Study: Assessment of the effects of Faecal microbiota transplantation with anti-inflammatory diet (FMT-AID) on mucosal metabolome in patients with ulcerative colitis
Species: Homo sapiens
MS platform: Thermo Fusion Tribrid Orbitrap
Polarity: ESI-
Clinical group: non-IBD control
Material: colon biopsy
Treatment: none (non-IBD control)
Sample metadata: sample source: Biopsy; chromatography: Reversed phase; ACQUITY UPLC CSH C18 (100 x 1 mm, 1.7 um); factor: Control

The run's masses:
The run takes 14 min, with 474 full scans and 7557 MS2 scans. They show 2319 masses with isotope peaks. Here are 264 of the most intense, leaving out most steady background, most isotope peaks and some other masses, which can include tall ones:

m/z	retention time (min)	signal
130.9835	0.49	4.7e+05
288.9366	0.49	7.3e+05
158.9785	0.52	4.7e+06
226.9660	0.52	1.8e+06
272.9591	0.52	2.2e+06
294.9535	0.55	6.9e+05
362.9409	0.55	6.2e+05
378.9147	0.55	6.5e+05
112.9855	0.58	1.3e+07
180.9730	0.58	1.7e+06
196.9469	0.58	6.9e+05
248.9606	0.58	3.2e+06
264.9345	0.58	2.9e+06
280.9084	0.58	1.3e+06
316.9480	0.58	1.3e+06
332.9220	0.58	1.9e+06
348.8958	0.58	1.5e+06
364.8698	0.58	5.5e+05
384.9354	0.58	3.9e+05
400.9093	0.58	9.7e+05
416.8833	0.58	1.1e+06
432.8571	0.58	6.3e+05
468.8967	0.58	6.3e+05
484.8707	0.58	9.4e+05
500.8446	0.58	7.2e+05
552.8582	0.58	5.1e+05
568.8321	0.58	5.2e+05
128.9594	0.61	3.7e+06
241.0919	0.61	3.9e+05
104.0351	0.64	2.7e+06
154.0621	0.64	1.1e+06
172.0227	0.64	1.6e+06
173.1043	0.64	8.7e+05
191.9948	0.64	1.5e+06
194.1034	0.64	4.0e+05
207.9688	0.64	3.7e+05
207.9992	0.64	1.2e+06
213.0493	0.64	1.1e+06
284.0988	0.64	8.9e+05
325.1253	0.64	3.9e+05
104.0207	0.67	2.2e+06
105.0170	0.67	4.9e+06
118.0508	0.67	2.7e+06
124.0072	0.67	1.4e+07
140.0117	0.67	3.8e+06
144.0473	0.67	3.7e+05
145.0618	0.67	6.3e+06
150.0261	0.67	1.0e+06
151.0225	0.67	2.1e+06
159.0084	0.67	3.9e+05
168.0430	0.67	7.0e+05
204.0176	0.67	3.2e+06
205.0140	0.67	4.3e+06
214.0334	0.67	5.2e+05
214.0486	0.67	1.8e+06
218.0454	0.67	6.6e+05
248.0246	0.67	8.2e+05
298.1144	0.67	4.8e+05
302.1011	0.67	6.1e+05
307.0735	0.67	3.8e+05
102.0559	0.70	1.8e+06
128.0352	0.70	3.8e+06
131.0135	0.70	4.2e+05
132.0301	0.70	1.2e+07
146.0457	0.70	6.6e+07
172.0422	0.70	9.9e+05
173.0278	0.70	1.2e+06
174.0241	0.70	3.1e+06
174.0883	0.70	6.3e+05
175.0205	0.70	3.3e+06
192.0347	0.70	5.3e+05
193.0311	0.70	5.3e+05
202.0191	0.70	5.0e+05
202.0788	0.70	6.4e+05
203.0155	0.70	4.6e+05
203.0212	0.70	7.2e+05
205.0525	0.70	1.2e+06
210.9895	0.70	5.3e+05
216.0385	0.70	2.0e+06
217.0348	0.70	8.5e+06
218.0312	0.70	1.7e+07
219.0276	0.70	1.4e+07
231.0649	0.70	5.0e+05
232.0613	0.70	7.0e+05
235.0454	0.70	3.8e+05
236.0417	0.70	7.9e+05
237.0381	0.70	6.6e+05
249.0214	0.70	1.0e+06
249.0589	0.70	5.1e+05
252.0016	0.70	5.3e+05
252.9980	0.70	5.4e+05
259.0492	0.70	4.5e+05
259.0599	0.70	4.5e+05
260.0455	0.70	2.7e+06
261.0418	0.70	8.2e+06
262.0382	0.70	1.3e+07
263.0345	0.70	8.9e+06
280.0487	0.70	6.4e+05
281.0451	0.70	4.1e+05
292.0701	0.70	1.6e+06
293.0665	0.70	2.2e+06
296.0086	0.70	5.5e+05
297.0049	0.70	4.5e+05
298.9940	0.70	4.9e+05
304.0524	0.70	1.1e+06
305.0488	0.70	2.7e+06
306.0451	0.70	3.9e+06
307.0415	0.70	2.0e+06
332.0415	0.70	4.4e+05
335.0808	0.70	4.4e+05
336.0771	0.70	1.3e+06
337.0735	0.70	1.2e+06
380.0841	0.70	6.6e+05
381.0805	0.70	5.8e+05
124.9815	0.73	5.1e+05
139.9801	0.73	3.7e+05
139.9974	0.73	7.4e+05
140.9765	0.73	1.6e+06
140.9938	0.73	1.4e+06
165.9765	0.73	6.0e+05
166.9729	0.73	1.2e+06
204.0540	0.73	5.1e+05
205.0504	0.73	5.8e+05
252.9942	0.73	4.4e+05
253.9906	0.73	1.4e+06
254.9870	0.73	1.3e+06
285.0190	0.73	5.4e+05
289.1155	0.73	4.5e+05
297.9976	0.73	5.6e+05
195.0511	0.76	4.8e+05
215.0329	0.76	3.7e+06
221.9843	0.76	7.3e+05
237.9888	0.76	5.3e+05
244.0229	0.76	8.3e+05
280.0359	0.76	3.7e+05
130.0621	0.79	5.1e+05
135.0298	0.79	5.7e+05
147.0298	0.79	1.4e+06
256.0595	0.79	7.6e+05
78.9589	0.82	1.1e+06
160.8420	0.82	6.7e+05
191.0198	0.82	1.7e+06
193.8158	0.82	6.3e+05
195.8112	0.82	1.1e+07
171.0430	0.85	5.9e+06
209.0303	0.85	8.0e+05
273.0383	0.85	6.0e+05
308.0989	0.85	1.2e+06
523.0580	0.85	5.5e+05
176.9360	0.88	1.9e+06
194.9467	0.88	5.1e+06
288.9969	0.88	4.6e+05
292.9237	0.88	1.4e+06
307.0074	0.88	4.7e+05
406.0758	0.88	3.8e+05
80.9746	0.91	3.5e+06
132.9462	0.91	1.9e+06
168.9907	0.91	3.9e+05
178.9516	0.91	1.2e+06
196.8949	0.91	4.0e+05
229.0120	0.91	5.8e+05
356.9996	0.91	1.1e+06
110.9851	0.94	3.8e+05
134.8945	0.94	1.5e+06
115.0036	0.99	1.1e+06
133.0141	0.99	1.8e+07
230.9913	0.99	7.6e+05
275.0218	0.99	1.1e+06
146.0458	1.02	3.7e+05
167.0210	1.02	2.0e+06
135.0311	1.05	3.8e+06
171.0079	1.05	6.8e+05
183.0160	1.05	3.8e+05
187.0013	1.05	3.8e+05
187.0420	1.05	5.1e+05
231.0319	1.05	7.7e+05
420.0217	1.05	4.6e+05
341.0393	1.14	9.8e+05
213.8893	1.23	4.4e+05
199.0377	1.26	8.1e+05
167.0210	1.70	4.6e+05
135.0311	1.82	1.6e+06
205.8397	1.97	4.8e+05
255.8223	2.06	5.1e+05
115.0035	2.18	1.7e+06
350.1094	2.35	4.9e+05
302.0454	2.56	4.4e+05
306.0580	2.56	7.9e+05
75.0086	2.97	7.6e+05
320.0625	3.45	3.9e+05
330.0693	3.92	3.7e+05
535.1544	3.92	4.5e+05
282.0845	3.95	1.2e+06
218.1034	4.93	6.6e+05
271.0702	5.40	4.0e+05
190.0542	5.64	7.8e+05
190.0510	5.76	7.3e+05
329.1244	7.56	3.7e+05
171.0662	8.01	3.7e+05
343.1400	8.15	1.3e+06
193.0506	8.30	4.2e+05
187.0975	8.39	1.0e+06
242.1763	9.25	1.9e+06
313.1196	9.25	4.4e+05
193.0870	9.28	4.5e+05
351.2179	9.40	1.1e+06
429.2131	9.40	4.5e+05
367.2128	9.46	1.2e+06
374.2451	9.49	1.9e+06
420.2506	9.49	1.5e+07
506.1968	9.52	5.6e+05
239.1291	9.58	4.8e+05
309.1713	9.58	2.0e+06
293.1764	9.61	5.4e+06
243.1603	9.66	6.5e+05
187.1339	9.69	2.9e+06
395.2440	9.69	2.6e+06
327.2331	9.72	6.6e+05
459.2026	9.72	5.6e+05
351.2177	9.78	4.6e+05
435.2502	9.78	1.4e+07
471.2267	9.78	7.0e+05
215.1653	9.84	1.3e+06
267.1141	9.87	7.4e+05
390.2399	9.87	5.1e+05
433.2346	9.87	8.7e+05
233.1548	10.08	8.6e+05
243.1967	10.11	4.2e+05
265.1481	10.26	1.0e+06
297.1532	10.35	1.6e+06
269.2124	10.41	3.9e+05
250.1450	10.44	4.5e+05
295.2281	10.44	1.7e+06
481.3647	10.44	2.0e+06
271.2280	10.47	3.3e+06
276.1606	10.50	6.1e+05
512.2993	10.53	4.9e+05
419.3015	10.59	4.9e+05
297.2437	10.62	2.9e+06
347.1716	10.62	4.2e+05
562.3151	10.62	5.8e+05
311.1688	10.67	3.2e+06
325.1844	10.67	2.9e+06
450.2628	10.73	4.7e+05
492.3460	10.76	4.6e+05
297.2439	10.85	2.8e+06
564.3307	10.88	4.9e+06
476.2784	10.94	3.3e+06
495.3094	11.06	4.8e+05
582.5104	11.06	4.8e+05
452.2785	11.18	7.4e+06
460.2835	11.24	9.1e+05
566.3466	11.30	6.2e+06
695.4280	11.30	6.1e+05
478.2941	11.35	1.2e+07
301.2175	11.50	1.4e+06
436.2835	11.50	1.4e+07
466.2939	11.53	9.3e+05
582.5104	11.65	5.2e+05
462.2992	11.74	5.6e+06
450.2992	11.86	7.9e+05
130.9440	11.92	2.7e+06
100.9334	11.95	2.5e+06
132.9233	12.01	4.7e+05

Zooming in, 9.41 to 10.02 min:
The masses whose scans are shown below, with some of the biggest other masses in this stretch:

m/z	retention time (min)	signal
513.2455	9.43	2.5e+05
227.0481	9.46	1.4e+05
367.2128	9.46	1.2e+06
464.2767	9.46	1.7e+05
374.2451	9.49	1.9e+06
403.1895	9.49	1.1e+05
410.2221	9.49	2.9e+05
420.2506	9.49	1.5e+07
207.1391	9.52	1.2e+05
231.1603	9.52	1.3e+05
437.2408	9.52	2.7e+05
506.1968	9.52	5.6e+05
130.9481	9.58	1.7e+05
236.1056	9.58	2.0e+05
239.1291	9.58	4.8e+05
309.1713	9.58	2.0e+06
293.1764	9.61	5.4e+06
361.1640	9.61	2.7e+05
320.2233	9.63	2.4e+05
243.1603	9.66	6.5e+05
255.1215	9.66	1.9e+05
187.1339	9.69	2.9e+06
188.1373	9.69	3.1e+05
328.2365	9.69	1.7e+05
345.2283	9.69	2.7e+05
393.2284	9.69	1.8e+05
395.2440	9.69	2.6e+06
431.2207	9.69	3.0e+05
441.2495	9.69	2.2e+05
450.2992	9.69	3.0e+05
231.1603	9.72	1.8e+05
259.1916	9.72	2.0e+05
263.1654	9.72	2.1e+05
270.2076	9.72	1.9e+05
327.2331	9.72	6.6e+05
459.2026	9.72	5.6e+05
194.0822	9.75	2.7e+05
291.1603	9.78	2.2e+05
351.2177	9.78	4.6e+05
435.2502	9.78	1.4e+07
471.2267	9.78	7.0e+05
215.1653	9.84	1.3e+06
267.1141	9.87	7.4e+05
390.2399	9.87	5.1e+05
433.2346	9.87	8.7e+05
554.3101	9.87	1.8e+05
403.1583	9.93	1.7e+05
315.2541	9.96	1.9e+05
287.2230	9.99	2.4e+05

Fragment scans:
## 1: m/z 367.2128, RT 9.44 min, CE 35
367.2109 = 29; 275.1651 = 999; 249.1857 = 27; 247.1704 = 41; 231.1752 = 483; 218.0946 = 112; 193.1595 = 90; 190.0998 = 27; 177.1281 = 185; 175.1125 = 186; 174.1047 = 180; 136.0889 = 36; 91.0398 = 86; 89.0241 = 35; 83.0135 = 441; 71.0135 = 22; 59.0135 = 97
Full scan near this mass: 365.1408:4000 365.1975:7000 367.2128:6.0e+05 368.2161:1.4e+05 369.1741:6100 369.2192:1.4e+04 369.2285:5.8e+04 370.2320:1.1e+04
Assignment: The ion is C20H31O6-. Class: Prenol lipids.
Assigned peaks: 59.0135 C2H3O2- | 83.0135 C4H3O2- | 91.0398 C3H7O3- | 174.1047 C12H14O-• | 175.1125 C12H15O- | 177.1281 C12H17O- | 193.1595 C13H21O- | 218.0946 C13H14O3-• | 231.1752 C16H23O- | 247.1704 C16H23O2- | 275.1651 C17H23O3- | 367.2109 precursor

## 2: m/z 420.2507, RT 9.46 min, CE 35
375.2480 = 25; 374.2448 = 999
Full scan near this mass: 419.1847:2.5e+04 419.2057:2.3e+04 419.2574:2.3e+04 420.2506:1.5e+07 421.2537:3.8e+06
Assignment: The ion is C22H34N3O5-.
Assigned peaks: 374.2448 C21H32N3O3-

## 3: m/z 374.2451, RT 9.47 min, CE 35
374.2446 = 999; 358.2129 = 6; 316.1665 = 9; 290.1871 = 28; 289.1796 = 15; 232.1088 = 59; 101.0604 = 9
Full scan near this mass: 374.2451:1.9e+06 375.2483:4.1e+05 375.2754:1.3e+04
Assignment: Comes out with scan 2, and the two masses fit one molecule, C21H33N3O3, as [M+HCOO]- there and [M-H]- here. The ion is then C21H32N3O3-.
Assigned peaks: 101.0604 C5H9O2- | 232.1088 C12H14N3O2- | 289.1796 C18H25O3- | 290.1871 C16H24N3O2- | 316.1665 C17H22N3O3- | 358.2129 C20H28N3O3- | 374.2446 precursor

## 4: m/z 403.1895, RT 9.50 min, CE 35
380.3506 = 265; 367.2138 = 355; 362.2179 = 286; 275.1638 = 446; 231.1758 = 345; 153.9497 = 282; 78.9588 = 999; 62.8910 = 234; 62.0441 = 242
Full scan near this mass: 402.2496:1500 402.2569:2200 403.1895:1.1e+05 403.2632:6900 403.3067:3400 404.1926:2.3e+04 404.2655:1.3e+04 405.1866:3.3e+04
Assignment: Ion C20H32ClO6-, likely [M+Cl]- of C20H32O6; structure open. Another ion of the same compound would help confirm this.
Assigned peaks: 78.9588 CClO2- | 231.1758 C16H23O- | 275.1638 C17H23O3-

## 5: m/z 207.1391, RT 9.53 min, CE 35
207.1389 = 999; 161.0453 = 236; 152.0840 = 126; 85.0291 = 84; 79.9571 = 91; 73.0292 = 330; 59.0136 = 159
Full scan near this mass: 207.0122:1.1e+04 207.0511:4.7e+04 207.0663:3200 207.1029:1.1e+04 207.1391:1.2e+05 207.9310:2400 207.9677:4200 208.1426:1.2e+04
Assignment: Ion C13H19O2-, likely [M-H]- of C13H20O2; structure open.
Assigned peaks: 59.0136 C2H3O2- | 73.0292 C3H5O2- | 85.0291 C4H5O2- | 152.0840 C9H12O2-• | 207.1389 precursor

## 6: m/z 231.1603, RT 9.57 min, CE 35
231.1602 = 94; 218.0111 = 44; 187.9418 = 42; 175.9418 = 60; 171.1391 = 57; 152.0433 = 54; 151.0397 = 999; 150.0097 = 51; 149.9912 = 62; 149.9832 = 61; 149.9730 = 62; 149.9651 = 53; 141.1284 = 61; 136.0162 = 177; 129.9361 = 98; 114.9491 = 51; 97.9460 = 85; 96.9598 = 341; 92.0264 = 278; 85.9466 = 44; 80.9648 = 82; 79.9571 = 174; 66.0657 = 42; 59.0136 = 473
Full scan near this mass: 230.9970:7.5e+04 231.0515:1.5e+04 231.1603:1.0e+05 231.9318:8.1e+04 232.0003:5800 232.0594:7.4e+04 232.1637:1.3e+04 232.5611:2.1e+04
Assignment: Best ion formula, uncertain: C12H23O4-. This scan alone may not settle the call. Much of the strong signal is not assigned to this ion. The spectrum may be mixed.

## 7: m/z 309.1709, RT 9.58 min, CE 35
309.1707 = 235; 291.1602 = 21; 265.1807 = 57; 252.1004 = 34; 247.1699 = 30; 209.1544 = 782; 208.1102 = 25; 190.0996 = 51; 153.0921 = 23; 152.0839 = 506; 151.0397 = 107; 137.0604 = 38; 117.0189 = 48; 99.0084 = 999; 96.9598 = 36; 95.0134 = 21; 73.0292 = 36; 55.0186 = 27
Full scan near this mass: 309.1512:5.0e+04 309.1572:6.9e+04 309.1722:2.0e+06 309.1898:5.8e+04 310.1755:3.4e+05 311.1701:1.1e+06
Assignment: The ion is C17H25O5-.
Assigned peaks: 99.0084 C4H3O3- | 117.0189 C4H5O4- | 151.0397 C8H7O3- | 152.0839 C9H12O2-• | 209.1544 C13H21O2- | 265.1807 C16H25O3- | 309.1707 precursor

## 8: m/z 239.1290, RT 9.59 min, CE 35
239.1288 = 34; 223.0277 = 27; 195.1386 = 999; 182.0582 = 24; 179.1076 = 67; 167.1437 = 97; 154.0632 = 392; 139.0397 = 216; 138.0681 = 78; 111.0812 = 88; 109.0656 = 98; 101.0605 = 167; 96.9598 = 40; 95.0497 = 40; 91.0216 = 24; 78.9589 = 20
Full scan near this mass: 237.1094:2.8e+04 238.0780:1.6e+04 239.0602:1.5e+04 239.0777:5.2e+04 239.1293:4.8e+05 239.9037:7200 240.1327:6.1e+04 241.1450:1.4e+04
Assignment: Ion C13H19O4-, likely [M-H]- of C13H20O4; structure open.
Candidates for C13H20O4 [M-H]-, with the chance of each: CC(C)CC(=O)C1=C(O)C(CC(C)C)OC1=O, p=0.07 | CC(C)(C)C(=O)C1(O)OC(=O)C=C1C(C)(C)C (in silico), p=0.07 | other, p=0.86
Assigned peaks: 101.0605 C5H9O2- | 109.0656 C7H9O- | 111.0812 C7H11O- | 139.0397 C7H7O3- | 154.0632 C8H10O3-• | 167.1437 C11H19O- | 179.1076 C11H15O2- | 195.1386 C12H19O2- | 239.1288 precursor

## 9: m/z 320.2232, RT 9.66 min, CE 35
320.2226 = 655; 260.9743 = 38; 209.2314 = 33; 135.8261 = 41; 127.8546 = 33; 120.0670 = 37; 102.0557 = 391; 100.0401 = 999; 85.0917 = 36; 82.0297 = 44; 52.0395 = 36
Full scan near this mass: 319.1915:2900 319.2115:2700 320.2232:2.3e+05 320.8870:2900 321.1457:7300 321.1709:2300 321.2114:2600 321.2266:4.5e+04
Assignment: Ion C19H30NO3-, likely [M-H]- of C19H31NO3; structure open. Class: Benzene and substituted derivatives.
Candidates for C19H31NO3 [M-H]-, with the chance of each: CC(C)(C)c1cc(CCC(=O)NCCO)cc(C(C)(C)C)c1O, p=0.49 | other, p=0.51
Assigned peaks: 82.0297 C4H4NO- | 100.0401 C4H6NO2- | 102.0557 C4H8NO2- | 320.2226 precursor

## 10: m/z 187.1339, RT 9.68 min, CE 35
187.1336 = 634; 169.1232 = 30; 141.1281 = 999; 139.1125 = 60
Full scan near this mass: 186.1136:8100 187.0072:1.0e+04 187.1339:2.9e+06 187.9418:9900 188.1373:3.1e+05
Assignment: The ion is C10H19O3-.
Assigned peaks: 139.1125 C9H15O- | 141.1281 C9H17O- | 187.1336 precursor

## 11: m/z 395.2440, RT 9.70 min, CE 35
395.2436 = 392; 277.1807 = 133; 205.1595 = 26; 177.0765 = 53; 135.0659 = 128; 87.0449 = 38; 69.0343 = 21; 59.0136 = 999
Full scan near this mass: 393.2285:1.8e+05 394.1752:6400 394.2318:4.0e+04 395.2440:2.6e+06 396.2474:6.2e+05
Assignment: The ion is C22H35O6-.
Assigned peaks: 59.0136 C2H3O2- | 135.0659 C5H11O4- | 177.0765 C7H13O5- | 277.1807 C17H25O3- | 395.2436 precursor

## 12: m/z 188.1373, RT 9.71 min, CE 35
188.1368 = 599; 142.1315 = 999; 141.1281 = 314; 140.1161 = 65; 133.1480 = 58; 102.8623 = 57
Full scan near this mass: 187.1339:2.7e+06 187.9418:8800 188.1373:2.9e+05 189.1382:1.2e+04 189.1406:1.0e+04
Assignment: The ion is C10H19O3-. The selected precursor is its M+1 isotope peak.

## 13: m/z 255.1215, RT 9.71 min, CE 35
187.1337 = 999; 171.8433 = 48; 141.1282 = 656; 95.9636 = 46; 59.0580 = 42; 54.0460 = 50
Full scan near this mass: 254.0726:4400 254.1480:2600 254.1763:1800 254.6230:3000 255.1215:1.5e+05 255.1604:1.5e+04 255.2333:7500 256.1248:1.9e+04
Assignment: Likely the lipid FA 10:0;O (C10H20O3, [M-H+HCOONa]-). Another ion of the same compound would help confirm this.
Assigned peaks: 141.1282 C9H17O- | 187.1337 C10H19O3-

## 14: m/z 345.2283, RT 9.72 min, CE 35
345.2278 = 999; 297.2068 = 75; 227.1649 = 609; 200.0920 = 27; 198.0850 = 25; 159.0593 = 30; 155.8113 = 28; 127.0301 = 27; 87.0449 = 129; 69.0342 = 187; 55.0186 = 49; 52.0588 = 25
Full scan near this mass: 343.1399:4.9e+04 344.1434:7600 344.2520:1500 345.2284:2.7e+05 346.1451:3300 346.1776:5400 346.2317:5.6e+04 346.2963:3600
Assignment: Ion C18H33O6-, likely [M-H]- of C18H34O6; structure open.
Candidates for C18H34O6 [M-H]-, with the chance of each: OCC1COC(CCCCCCCCC2OCC(CO)CO2)OC1, p=0.15 | other, p=0.85
Assigned peaks: 55.0186 C3H3O- | 69.0342 C4H5O- | 87.0449 C4H7O2- | 227.1649 C13H23O3- | 297.2068 C17H29O4- | 345.2278 precursor

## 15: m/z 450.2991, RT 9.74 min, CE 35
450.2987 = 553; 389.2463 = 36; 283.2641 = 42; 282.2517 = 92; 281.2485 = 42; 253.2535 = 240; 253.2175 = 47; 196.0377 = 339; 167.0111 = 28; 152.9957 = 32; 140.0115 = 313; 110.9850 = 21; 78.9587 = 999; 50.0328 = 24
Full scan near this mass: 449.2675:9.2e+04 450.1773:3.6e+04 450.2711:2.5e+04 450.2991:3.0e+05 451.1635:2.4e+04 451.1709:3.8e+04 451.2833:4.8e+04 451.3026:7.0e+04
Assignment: The ion is C22H45NO6P-.
Assigned peaks: 78.9587 O3P- | 140.0115 C2H7NO4P- | 196.0377 C5H11NO5P- | 253.2175 C16H29O2- | 253.2535 C17H33O- | 281.2485 C18H33O2- | 283.2641 C18H35O2- | 450.2987 precursor

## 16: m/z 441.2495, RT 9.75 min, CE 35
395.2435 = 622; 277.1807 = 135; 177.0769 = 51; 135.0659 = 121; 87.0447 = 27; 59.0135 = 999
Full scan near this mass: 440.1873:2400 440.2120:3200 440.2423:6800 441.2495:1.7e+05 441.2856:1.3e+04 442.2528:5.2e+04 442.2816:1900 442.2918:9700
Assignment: Appears at about the same time as scan 11, and together they fit one molecule, C22H36O6, as [M-H]- there and [M+HCOO]- here. So this ion is probably C23H37O8-.
Assigned peaks: 59.0135 C2H3O2- | 135.0659 C5H11O4- | 177.0769 C7H13O5- | 277.1807 C17H25O3- | 395.2435 C22H35O6-

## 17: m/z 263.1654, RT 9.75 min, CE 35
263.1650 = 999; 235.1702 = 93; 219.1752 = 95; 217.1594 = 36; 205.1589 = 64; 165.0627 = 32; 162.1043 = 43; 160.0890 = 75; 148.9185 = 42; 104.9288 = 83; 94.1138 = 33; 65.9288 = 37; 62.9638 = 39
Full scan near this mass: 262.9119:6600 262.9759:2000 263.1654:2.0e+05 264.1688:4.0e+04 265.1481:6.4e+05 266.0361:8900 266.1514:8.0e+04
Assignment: The ion is C16H23O3-.
Assigned peaks: 160.0890 C11H12O-• | 162.1043 C11H14O-• | 205.1589 C14H21O- | 217.1594 C15H21O- | 219.1752 C15H23O- | 235.1702 C15H23O2- | 263.1650 precursor

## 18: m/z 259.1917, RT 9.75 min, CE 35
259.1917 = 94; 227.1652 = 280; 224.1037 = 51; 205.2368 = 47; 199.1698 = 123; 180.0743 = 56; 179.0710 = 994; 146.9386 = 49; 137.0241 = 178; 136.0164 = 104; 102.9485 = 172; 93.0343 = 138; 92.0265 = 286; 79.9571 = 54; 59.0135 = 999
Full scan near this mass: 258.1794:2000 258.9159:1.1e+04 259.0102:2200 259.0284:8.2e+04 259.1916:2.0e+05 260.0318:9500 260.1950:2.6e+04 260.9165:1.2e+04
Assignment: Best ion formula, uncertain: C14H27O4-.
Assigned peaks: 59.0135 C2H3O2- | 92.0265 C6H4O-• | 93.0343 C6H5O- | 199.1698 C12H23O2- | 227.1652 C13H23O3- | 259.1917 precursor

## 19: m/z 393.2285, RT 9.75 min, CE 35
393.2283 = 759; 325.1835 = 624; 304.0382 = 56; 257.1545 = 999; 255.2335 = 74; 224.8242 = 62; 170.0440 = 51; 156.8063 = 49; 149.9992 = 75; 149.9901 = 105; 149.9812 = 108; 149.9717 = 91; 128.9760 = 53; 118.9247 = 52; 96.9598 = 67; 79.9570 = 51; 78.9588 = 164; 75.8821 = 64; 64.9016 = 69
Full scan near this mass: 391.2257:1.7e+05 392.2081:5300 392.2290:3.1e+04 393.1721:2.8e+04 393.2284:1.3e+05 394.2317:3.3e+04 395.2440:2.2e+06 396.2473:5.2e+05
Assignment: The ion is C22H33O6-. This scan alone may not settle the call.

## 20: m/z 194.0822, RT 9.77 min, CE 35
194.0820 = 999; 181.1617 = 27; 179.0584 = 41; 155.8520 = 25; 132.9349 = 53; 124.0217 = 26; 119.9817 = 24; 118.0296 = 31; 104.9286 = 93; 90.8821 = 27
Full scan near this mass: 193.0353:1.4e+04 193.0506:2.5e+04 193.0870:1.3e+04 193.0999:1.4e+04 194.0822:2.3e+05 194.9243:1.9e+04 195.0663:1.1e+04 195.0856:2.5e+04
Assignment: Best ion formula, uncertain: C10H12NO3-.

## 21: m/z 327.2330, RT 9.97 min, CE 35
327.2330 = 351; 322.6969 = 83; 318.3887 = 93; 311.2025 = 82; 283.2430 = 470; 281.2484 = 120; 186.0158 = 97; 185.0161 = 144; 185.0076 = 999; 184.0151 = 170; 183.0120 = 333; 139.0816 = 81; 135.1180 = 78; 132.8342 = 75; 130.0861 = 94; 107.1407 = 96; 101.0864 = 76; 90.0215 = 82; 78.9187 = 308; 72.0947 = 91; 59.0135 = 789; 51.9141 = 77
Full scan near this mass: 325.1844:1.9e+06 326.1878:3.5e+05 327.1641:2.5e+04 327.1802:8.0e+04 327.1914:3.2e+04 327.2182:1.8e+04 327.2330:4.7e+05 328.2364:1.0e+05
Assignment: The ion is C22H31O2-.

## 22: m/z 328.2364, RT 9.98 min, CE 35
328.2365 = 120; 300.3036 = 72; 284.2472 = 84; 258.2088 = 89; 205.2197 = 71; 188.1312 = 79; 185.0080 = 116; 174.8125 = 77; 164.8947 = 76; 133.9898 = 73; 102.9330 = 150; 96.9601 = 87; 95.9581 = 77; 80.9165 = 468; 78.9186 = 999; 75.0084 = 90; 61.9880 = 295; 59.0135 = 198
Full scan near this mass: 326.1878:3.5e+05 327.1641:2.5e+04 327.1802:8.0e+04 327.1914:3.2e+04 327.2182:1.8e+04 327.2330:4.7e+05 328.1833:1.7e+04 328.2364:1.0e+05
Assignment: The ion is C22H31O2-. The selected precursor is its M+1 isotope peak.

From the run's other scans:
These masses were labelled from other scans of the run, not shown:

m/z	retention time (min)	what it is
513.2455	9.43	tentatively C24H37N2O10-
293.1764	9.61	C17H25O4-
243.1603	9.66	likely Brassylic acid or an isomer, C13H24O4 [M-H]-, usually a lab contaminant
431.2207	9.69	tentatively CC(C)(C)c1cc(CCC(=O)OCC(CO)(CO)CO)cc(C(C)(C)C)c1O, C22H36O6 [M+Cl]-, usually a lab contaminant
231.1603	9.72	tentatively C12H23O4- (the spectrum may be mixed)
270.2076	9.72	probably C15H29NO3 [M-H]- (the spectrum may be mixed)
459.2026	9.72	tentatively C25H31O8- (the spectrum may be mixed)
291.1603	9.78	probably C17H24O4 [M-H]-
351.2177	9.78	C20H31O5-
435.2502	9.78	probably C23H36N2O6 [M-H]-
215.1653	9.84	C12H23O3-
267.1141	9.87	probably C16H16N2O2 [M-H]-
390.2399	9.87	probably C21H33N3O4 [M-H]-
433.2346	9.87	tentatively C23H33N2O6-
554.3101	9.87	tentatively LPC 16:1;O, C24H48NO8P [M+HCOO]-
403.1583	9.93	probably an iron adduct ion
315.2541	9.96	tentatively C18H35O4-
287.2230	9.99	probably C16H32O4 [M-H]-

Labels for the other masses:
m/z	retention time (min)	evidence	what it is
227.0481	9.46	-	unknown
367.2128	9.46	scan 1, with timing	probably [M-H]- of the molecule that gives 403.1895 (C20H32O6)
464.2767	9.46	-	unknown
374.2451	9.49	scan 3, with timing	probably [M-H]- of the molecule that gives 420.2506 (C21H33N3O3)
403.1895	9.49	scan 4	probably C20H32O6 [M+Cl]-
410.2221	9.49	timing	probably [M+Cl]- of the molecule that gives 420.2506 (C21H33N3O3)
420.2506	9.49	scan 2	C22H34N3O5-, which with 374.2451, 410.2221 and 437.2408 fits [M+HCOO]- of C21H33N3O3
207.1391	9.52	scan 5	probably C13H20O2 [M-H]-
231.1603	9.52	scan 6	tentatively C12H23O4- (the spectrum may be mixed)
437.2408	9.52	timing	probably [M+NO3]- of the molecule that gives 420.2506 (C21H33N3O3)
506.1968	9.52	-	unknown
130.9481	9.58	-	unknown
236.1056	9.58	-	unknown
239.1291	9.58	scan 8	probably C13H20O4 [M-H]-
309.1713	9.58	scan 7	C17H25O5-
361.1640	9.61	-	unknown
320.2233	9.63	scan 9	probably C19H31NO3 [M-H]-
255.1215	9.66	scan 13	likely FA 10:0;O, C10H20O3 [M-H+HCOONa]-
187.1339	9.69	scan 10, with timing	probably [M-H]- of the molecule that gives 255.1215 (likely FA 10:0;O)
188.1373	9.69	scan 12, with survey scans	probably an isotope peak of 187.1339
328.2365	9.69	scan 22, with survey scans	probably an isotope peak of 327.2331
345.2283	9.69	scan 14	probably C18H34O6 [M-H]-
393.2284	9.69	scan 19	probably C22H33O6-
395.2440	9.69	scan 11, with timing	probably [M-H]- of the molecule that gives 431.2207 (C22H36O6), usually a lab contaminant
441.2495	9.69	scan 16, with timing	probably [M+HCOO]- of the molecule that gives 431.2207 (C22H36O6), usually a lab contaminant
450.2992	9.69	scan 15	C22H45NO6P-
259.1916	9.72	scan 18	tentatively C14H27O4-
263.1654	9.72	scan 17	C16H23O3-
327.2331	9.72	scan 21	probably C22H31O2-
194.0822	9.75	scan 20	tentatively C10H12NO3-
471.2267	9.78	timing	probably [M+Cl]- of the molecule that gives 435.2502 (C23H36N2O6)

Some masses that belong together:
- At 9.49 min, 2 masses probably come from one molecule, C20H32O6: 403.1895 [M+Cl]- and 367.2128 [M-H]-.
- At 9.49 min, 4 masses probably come from one molecule, C21H33N3O3: 420.2506 [M+HCOO]-, 374.2451 [M-H]-, 410.2221 [M+Cl]- and 437.2408 [M+NO3]-.
- At 9.66 min, 2 masses probably come from one molecule, likely FA 10:0;O (C10H20O3): 255.1215 [M-H+HCOONa]- and 187.1339 [M-H]-.
- At 9.69 min, 3 masses probably come from one molecule, tentatively CC(C)(C)c1cc(CCC(=O)OCC(CO)(CO)CO)cc(C(C)(C)C)c1O (C22H36O6), usually a lab contaminant: 431.2207 [M+Cl]-, 395.2440 [M-H]- and 441.2495 [M+HCOO]-.
- At 9.78 min, 2 masses probably come from one molecule, C23H36N2O6: 435.2502 [M-H]- and 471.2267 [M+Cl]-.